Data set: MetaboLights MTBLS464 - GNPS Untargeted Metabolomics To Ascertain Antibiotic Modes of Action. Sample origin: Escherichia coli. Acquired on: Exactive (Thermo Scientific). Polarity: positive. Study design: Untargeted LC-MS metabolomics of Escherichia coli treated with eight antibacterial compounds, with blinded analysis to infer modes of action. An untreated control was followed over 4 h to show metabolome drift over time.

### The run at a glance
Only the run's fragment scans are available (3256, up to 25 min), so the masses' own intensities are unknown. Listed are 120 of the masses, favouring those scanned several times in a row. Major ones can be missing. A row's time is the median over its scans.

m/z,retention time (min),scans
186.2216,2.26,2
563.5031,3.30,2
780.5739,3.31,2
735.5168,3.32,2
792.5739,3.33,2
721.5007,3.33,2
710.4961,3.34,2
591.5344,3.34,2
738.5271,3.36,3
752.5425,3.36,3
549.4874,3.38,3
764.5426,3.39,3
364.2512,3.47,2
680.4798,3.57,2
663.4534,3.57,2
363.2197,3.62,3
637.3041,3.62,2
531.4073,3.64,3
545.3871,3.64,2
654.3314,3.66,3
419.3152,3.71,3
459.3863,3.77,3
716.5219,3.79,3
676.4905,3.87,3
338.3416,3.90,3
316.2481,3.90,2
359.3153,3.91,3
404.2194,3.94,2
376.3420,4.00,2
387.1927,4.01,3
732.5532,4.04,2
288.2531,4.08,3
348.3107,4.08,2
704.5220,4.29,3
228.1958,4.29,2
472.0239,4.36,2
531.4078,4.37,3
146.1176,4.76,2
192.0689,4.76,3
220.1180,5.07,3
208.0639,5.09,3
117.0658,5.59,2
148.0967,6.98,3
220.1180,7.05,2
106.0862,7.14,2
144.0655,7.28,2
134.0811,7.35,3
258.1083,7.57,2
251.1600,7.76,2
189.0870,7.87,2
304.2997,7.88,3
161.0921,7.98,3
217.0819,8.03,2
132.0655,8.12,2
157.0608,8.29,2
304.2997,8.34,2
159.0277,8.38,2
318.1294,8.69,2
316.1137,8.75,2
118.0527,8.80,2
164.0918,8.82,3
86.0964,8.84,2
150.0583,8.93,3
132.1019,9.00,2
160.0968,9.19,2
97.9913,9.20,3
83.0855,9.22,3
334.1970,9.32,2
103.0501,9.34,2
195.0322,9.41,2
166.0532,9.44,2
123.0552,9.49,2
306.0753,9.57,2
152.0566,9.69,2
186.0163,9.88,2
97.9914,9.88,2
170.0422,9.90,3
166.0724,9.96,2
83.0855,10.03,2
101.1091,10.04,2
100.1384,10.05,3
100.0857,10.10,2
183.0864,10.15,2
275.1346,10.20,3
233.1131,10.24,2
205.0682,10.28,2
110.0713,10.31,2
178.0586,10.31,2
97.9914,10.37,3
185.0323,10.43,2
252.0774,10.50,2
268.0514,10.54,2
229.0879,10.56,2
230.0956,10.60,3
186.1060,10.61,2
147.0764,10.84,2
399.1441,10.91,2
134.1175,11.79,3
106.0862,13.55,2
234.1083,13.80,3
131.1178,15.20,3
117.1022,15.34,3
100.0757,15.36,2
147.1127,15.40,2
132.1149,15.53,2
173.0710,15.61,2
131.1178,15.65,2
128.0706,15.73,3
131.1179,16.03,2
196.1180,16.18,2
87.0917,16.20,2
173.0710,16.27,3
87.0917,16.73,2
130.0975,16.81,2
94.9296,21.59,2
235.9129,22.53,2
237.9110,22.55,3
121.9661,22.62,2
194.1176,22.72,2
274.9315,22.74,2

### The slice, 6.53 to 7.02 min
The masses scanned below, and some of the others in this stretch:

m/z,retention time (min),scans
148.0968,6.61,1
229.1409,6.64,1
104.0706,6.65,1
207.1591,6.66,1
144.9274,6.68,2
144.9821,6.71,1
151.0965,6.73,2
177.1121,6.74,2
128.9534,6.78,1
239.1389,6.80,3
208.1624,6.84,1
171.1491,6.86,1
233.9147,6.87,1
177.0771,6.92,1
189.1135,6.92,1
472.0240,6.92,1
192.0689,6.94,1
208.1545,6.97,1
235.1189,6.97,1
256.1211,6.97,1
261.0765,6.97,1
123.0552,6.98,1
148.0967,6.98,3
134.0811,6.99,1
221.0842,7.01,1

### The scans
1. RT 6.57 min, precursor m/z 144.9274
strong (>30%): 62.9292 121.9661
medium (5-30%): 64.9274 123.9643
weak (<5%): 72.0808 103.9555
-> Likely inorganic or metal-containing ion. Estimated probability 0.80.

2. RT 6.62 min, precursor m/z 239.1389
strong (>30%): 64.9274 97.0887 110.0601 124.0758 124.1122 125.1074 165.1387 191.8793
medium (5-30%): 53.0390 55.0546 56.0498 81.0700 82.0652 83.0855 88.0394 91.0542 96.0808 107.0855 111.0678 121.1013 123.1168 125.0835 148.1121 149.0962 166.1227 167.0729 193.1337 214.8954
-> Best ion formula, uncertain: C12H19N2O3+. The call may need more than this one scan. Estimated probability 0.82.
Assigned peaks:
  53.0390 C4H5+
  55.0546 C4H7+
  56.0498 C3H6N+
  81.0700 C6H9+
  82.0652 C5H8N+
  83.0855 C6H11+
  88.0394 C3H6NO2+
  91.0542 C7H7+
  96.0808 C6H10N+
  107.0855 C8H11+
  110.0601 C6H8NO+
  121.1013 C9H13+
  123.1168 C9H15+
  124.0758 C7H10NO+
  124.1122 C8H14N+
  125.1074 C7H13N2+
  148.1121 C10H14N+
  149.0962 C10H13O+
  165.1387 C10H17N2+
  166.1227 C10H16NO+
  193.1337 C11H17N2O+

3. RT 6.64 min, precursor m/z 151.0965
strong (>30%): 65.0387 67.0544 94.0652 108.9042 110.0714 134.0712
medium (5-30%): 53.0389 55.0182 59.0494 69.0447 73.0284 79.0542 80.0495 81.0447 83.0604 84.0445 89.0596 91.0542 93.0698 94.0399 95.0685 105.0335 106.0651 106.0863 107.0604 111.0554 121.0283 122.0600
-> Low-mass fragments fit 134.0712 C7H8N3+, 110.0714 C5H8N3+, 107.0604 C6H7N2+, 106.0863 C4H12NO2+, 106.0651 C7H8N+, 94.0652 C6H8N+, 94.0399 C4H4N3+, 89.0596 C4H9O2+, 83.0604 C4H7N2+, 81.0447 C4H5N2+, 80.0495 C5H6N+, 69.0447 C3H5N2+, 59.0494 C3H7O+.

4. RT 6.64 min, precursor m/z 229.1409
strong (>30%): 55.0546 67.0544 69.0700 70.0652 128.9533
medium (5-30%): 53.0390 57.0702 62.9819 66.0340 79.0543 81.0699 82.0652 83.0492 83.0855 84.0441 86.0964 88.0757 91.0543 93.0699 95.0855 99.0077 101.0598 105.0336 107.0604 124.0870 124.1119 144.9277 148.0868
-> Low-mass fragments fit 148.0868 C8H10N3+, 124.1119 C8H14N+, 124.0870 C6H10N3+, 107.0604 C6H7N2+, 86.0964 C5H12N+, 82.0652 C5H8N+, 70.0652 C4H8N+, 66.0340 C4H4N+, 57.0702 C4H9+. Formula candidates: C8H17N6O2+ 0.08.

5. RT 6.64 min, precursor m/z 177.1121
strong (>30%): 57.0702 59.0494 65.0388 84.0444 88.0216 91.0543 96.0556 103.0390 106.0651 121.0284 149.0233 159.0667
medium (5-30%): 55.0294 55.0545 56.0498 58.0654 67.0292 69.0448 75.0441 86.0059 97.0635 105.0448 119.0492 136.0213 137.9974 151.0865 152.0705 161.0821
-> C8H17O4+; most likely C8H16O4 as [M+H]+. No structure assigned. Some main peaks are unassigned, so the spectrum may be mixed.

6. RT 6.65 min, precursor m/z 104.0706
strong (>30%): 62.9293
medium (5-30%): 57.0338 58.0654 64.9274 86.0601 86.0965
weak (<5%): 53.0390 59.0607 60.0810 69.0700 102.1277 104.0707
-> The ion is C4H10NO2+. Some main peaks are unassigned, so the spectrum may be mixed.

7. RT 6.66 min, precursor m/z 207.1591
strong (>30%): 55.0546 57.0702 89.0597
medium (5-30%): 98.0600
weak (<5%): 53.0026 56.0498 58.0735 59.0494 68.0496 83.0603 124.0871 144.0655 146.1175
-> C10H23O4+; most likely C10H22O4 as [M+H]+. No structure assigned. Estimated probability 0.99. Class: Organooxygen compounds.
Candidates for C10H22O4 [M+H]+, with the chance of each:
  Triethylene glycol monobutyl ether, CCCCOCCOCCOCCO 0.24
  other 0.76
Assigned peaks:
  53.0026 C3HO+
  55.0546 C4H7+
  57.0702 C4H9+
  59.0494 C3H7O+
  89.0597 C4H9O2+

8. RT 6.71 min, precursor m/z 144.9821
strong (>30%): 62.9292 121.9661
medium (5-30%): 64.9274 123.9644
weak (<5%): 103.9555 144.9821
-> Likely inorganic or metal-containing ion. Estimated probability 0.80.

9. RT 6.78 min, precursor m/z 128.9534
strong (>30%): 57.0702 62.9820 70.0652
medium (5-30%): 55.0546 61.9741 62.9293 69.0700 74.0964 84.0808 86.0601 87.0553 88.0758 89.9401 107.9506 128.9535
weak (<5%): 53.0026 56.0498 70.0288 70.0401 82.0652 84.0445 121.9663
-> Not annotated.

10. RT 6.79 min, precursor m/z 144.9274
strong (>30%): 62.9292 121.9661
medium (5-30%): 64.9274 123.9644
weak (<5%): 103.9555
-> Likely inorganic or metal-containing ion. Estimated probability 0.80.

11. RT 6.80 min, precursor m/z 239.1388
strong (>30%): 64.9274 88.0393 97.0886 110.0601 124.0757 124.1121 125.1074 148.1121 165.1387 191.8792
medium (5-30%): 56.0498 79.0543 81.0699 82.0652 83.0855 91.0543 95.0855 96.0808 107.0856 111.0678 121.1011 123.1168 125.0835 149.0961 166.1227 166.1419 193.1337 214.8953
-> Best ion formula, uncertain: C12H19N2O3+. A better scan would help confirm this. Estimated probability 0.74.
Assigned peaks:
  56.0498 C3H6N+
  79.0543 C6H7+
  81.0699 C6H9+
  82.0652 C5H8N+
  83.0855 C6H11+
  88.0393 C3H6NO2+
  91.0543 C7H7+
  95.0855 C7H11+
  96.0808 C6H10N+
  107.0856 C8H11+
  110.0601 C6H8NO+
  121.1011 C9H13+
  123.1168 C9H15+
  124.0757 C7H10NO+
  124.1121 C8H14N+
  125.1074 C7H13N2+
  148.1121 C10H14N+
  149.0961 C10H13O+
  165.1387 C10H17N2+
  166.1227 C10H16NO+
  193.1337 C11H17N2O+

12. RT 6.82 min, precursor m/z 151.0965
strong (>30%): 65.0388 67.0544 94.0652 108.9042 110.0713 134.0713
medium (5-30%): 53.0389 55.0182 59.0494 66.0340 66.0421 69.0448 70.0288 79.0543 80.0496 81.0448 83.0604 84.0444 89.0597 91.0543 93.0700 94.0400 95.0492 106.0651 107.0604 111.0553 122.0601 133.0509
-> Best ion formula, uncertain: C6H15O4+. The call may need more than this one scan. Some main peaks are unassigned, so the spectrum may be mixed.

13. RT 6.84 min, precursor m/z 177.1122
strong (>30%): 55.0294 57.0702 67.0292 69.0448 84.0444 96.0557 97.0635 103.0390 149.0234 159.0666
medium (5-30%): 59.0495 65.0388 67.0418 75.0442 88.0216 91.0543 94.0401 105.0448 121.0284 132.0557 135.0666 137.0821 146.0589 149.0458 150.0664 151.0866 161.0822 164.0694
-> Best ion formula, uncertain: C8H17O4+. Some main peaks are unassigned, so the spectrum may be mixed.

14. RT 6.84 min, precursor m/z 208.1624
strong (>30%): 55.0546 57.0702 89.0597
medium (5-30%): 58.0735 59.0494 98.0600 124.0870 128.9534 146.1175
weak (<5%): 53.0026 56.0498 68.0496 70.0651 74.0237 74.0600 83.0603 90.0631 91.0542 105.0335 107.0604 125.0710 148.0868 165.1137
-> C10H23O4+; most likely C10H22O4 as [M+H]+. No structure assigned. Estimated probability 0.93. Class: Organooxygen compounds. What was isolated is the M+1 isotope of that ion.

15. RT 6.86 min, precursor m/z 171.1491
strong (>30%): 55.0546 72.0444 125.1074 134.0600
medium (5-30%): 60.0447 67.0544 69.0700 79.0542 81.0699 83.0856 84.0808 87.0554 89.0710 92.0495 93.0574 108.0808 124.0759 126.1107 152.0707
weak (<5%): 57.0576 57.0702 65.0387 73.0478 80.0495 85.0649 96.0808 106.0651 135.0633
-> C9H19N2O+; most likely C9H18N2O as [M+H]+. No structure assigned. Estimated probability 0.77.
Assigned peaks:
  55.0546 C4H7+
  60.0447 C2H6NO+
  65.0387 C5H5+
  67.0544 C5H7+
  69.0700 C5H9+
  72.0444 C3H6NO+
  79.0542 C6H7+
  80.0495 C5H6N+
  81.0699 C6H9+
  83.0856 C6H11+
  84.0808 C5H10N+
  87.0554 C3H7N2O+
  89.0710 C3H9N2O+
  92.0495 C6H6N+
  93.0574 C6H7N+•
  108.0808 C7H10N+
  125.1074 C7H13N2+

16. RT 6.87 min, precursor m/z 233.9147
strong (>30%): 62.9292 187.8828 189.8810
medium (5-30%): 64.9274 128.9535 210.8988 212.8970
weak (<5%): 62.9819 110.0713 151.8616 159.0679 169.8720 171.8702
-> Likely inorganic or metal-containing ion. Estimated probability 0.80.

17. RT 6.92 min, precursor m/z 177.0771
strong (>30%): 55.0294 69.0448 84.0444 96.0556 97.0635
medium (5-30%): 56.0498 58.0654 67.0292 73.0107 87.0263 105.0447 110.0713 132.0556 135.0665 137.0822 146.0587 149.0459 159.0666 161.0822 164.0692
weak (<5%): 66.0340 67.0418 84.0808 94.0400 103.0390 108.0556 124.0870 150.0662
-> C8H9N4O+; most likely C8H8N4O as [M+H]+. No structure assigned. Estimated probability 0.80.
Assigned peaks:
  55.0294 C2H3N2+
  56.0498 C3H6N+
  66.0340 C4H4N+
  67.0292 C3H3N2+
  69.0448 C3H5N2+
  84.0444 C4H6NO+
  94.0400 C4H4N3+
  96.0556 C4H6N3+
  105.0447 C6H5N2+
  110.0713 C5H8N3+
  132.0556 C7H6N3+
  135.0665 C6H7N4+
  149.0459 C6H5N4O+
  159.0666 C8H7N4+
  164.0692 C7H8N4O+•

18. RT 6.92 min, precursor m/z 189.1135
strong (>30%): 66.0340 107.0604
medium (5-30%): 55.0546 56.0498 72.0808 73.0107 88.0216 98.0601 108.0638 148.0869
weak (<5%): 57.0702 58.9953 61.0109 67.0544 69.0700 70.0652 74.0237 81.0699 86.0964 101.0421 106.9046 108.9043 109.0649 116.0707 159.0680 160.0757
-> Best ion formula, uncertain: C10H13N4+. Estimated probability 0.55.
Assigned peaks:
  55.0546 C4H7+
  56.0498 C3H6N+
  66.0340 C4H4N+
  70.0652 C4H8N+
  72.0808 C4H10N+
  81.0699 C6H9+
  107.0604 C6H7N2+
  148.0869 C8H10N3+

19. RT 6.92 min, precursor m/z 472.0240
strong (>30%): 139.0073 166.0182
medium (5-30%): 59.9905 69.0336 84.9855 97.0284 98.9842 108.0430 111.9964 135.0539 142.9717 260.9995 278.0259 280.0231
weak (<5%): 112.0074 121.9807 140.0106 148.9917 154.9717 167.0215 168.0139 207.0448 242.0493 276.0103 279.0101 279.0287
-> [M+H]+ of C16H15ClN5O6PS; a weak lead is 8-(4-chlorophenylthio)-cAMP, Nc1ncnc2c1nc(Sc1ccc(Cl)cc1)n2C1OC2COP(=O)(O)OC2C1O or something close to it. Estimated probability 0.52. Class: Purine nucleotides.
Candidates for C16H15ClN5O6PS [M+H]+, with the chance of each:
  8-(4-chlorophenylthio)-cAMP, Nc1ncnc2c1nc(Sc1ccc(Cl)cc1)n2C1OC2COP(=O)(O)OC2C1O 0.40
  other 0.60
Assigned peaks:
  59.9905 CH2NS+
  69.0336 C4H5O+
  84.9855 C2HN2S+
  108.0430 C4H4N4+•
  111.9964 C3H2N3S+
  135.0539 C5H5N5+•

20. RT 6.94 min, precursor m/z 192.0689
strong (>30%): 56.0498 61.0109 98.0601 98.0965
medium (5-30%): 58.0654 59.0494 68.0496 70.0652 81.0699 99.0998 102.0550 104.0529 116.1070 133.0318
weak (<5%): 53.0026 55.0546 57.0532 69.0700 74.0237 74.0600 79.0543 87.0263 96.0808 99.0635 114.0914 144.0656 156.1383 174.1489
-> [M+H]+ of C7H13NO3S; a weak lead is N-acetyl-dl-methionine, CSCCC(NC(C)=O)C(=O)O or something close to it. A better scan would help confirm this. Estimated probability 0.68.
Candidates for C7H13NO3S [M+H]+, with the chance of each:
  N-acetyl-dl-methionine, CSCCC(NC(C)=O)C(=O)O 0.39
  other 0.61
Assigned peaks:
  55.0546 C4H7+
  56.0498 C3H6N+
  58.0654 C3H8N+
  59.0494 C3H7O+
  61.0109 C2H5S+
  68.0496 C4H6N+
  70.0652 C4H8N+
  74.0237 C2H4NO2+
  79.0543 C6H7+
  81.0699 C6H9+
  87.0263 C4H7S+
  96.0808 C6H10N+
  98.0601 C5H8NO+
  98.0965 C6H12N+
  102.0550 C4H8NO2+
  104.0529 C4H10NS+
  116.1070 C6H14NO+
  133.0318 C5H9O2S+

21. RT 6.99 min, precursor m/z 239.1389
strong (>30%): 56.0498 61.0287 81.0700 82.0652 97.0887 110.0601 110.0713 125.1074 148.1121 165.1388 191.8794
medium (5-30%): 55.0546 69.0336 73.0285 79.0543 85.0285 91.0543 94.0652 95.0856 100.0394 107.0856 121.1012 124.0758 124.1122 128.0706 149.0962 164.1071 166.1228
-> Best ion formula, uncertain: C12H19N2O3+. A better scan would help confirm this. Estimated probability 0.74.
Assigned peaks:
  55.0546 C4H7+
  56.0498 C3H6N+
  61.0287 C2H5O2+
  69.0336 C4H5O+
  73.0285 C3H5O2+
  79.0543 C6H7+
  81.0700 C6H9+
  82.0652 C5H8N+
  85.0285 C4H5O2+
  91.0543 C7H7+
  94.0652 C6H8N+
  95.0856 C7H11+
  100.0394 C4H6NO2+
  107.0856 C8H11+
  110.0601 C6H8NO+
  121.1012 C9H13+
  124.0758 C7H10NO+
  124.1122 C8H14N+
  125.1074 C7H13N2+
  128.0706 C6H10NO2+
  148.1121 C10H14N+
  149.0962 C10H13O+
  164.1071 C10H14NO+
  165.1388 C10H17N2+
  166.1228 C10H16NO+

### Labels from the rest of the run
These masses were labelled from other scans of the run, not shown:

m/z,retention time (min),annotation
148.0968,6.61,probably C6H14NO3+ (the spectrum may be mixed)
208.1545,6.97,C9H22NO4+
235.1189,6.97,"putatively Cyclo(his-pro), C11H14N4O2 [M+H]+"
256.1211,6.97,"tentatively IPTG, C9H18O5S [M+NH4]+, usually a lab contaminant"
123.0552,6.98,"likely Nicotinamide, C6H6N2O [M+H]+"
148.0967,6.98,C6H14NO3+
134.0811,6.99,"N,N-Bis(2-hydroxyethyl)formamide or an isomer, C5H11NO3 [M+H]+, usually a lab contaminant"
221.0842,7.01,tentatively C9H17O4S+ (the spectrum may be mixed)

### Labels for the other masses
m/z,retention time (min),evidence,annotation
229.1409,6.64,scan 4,unassigned
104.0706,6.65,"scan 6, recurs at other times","probably C4H10NO2+ (the spectrum may be mixed) (perhaps background, or a peak's tail)"
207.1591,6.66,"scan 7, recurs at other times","probably C10H22O4 [M+H]+ (perhaps background, or a peak's tail)"
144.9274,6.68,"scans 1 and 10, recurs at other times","probably an inorganic or metal-containing ion (perhaps background, or a peak's tail)"
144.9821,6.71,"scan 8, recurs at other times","probably an inorganic or metal-containing ion (perhaps background, or a peak's tail)"
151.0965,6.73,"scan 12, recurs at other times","tentatively C6H15O4+ (the spectrum may be mixed) (perhaps background, or a peak's tail)"
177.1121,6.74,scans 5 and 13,probably C8H16O4 [M+H]+ (the spectrum may be mixed)
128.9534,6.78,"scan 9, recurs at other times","unassigned (perhaps background, or a peak's tail)"
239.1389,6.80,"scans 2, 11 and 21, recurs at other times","tentatively C12H19N2O3+ (perhaps background, or a peak's tail)"
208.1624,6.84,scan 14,perhaps an isotope peak of C10H23O4+
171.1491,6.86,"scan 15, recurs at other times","probably C9H18N2O [M+H]+ (perhaps background, or a peak's tail)"
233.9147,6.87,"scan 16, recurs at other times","probably an inorganic or metal-containing ion (perhaps background, or a peak's tail)"
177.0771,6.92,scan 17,probably C8H8N4O [M+H]+
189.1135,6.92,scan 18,tentatively C10H13N4+
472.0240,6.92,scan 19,"tentatively 8-(4-chlorophenylthio)-cAMP or an isomer, C16H15ClN5O6PS [M+H]+"
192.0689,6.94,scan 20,"tentatively N-acetyl-dl-methionine or an isomer, C7H13NO3S [M+H]+"
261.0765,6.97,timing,"probably [M+Na]+ of the molecule that gives 256.1211 (tentatively IPTG), usually a lab contaminant"

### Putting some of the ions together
- At 6.97 min, 2 masses probably come from one molecule, tentatively IPTG (C9H18O5S), usually a lab contaminant: 256.1211 [M+NH4]+ and 261.0765 [M+Na]+.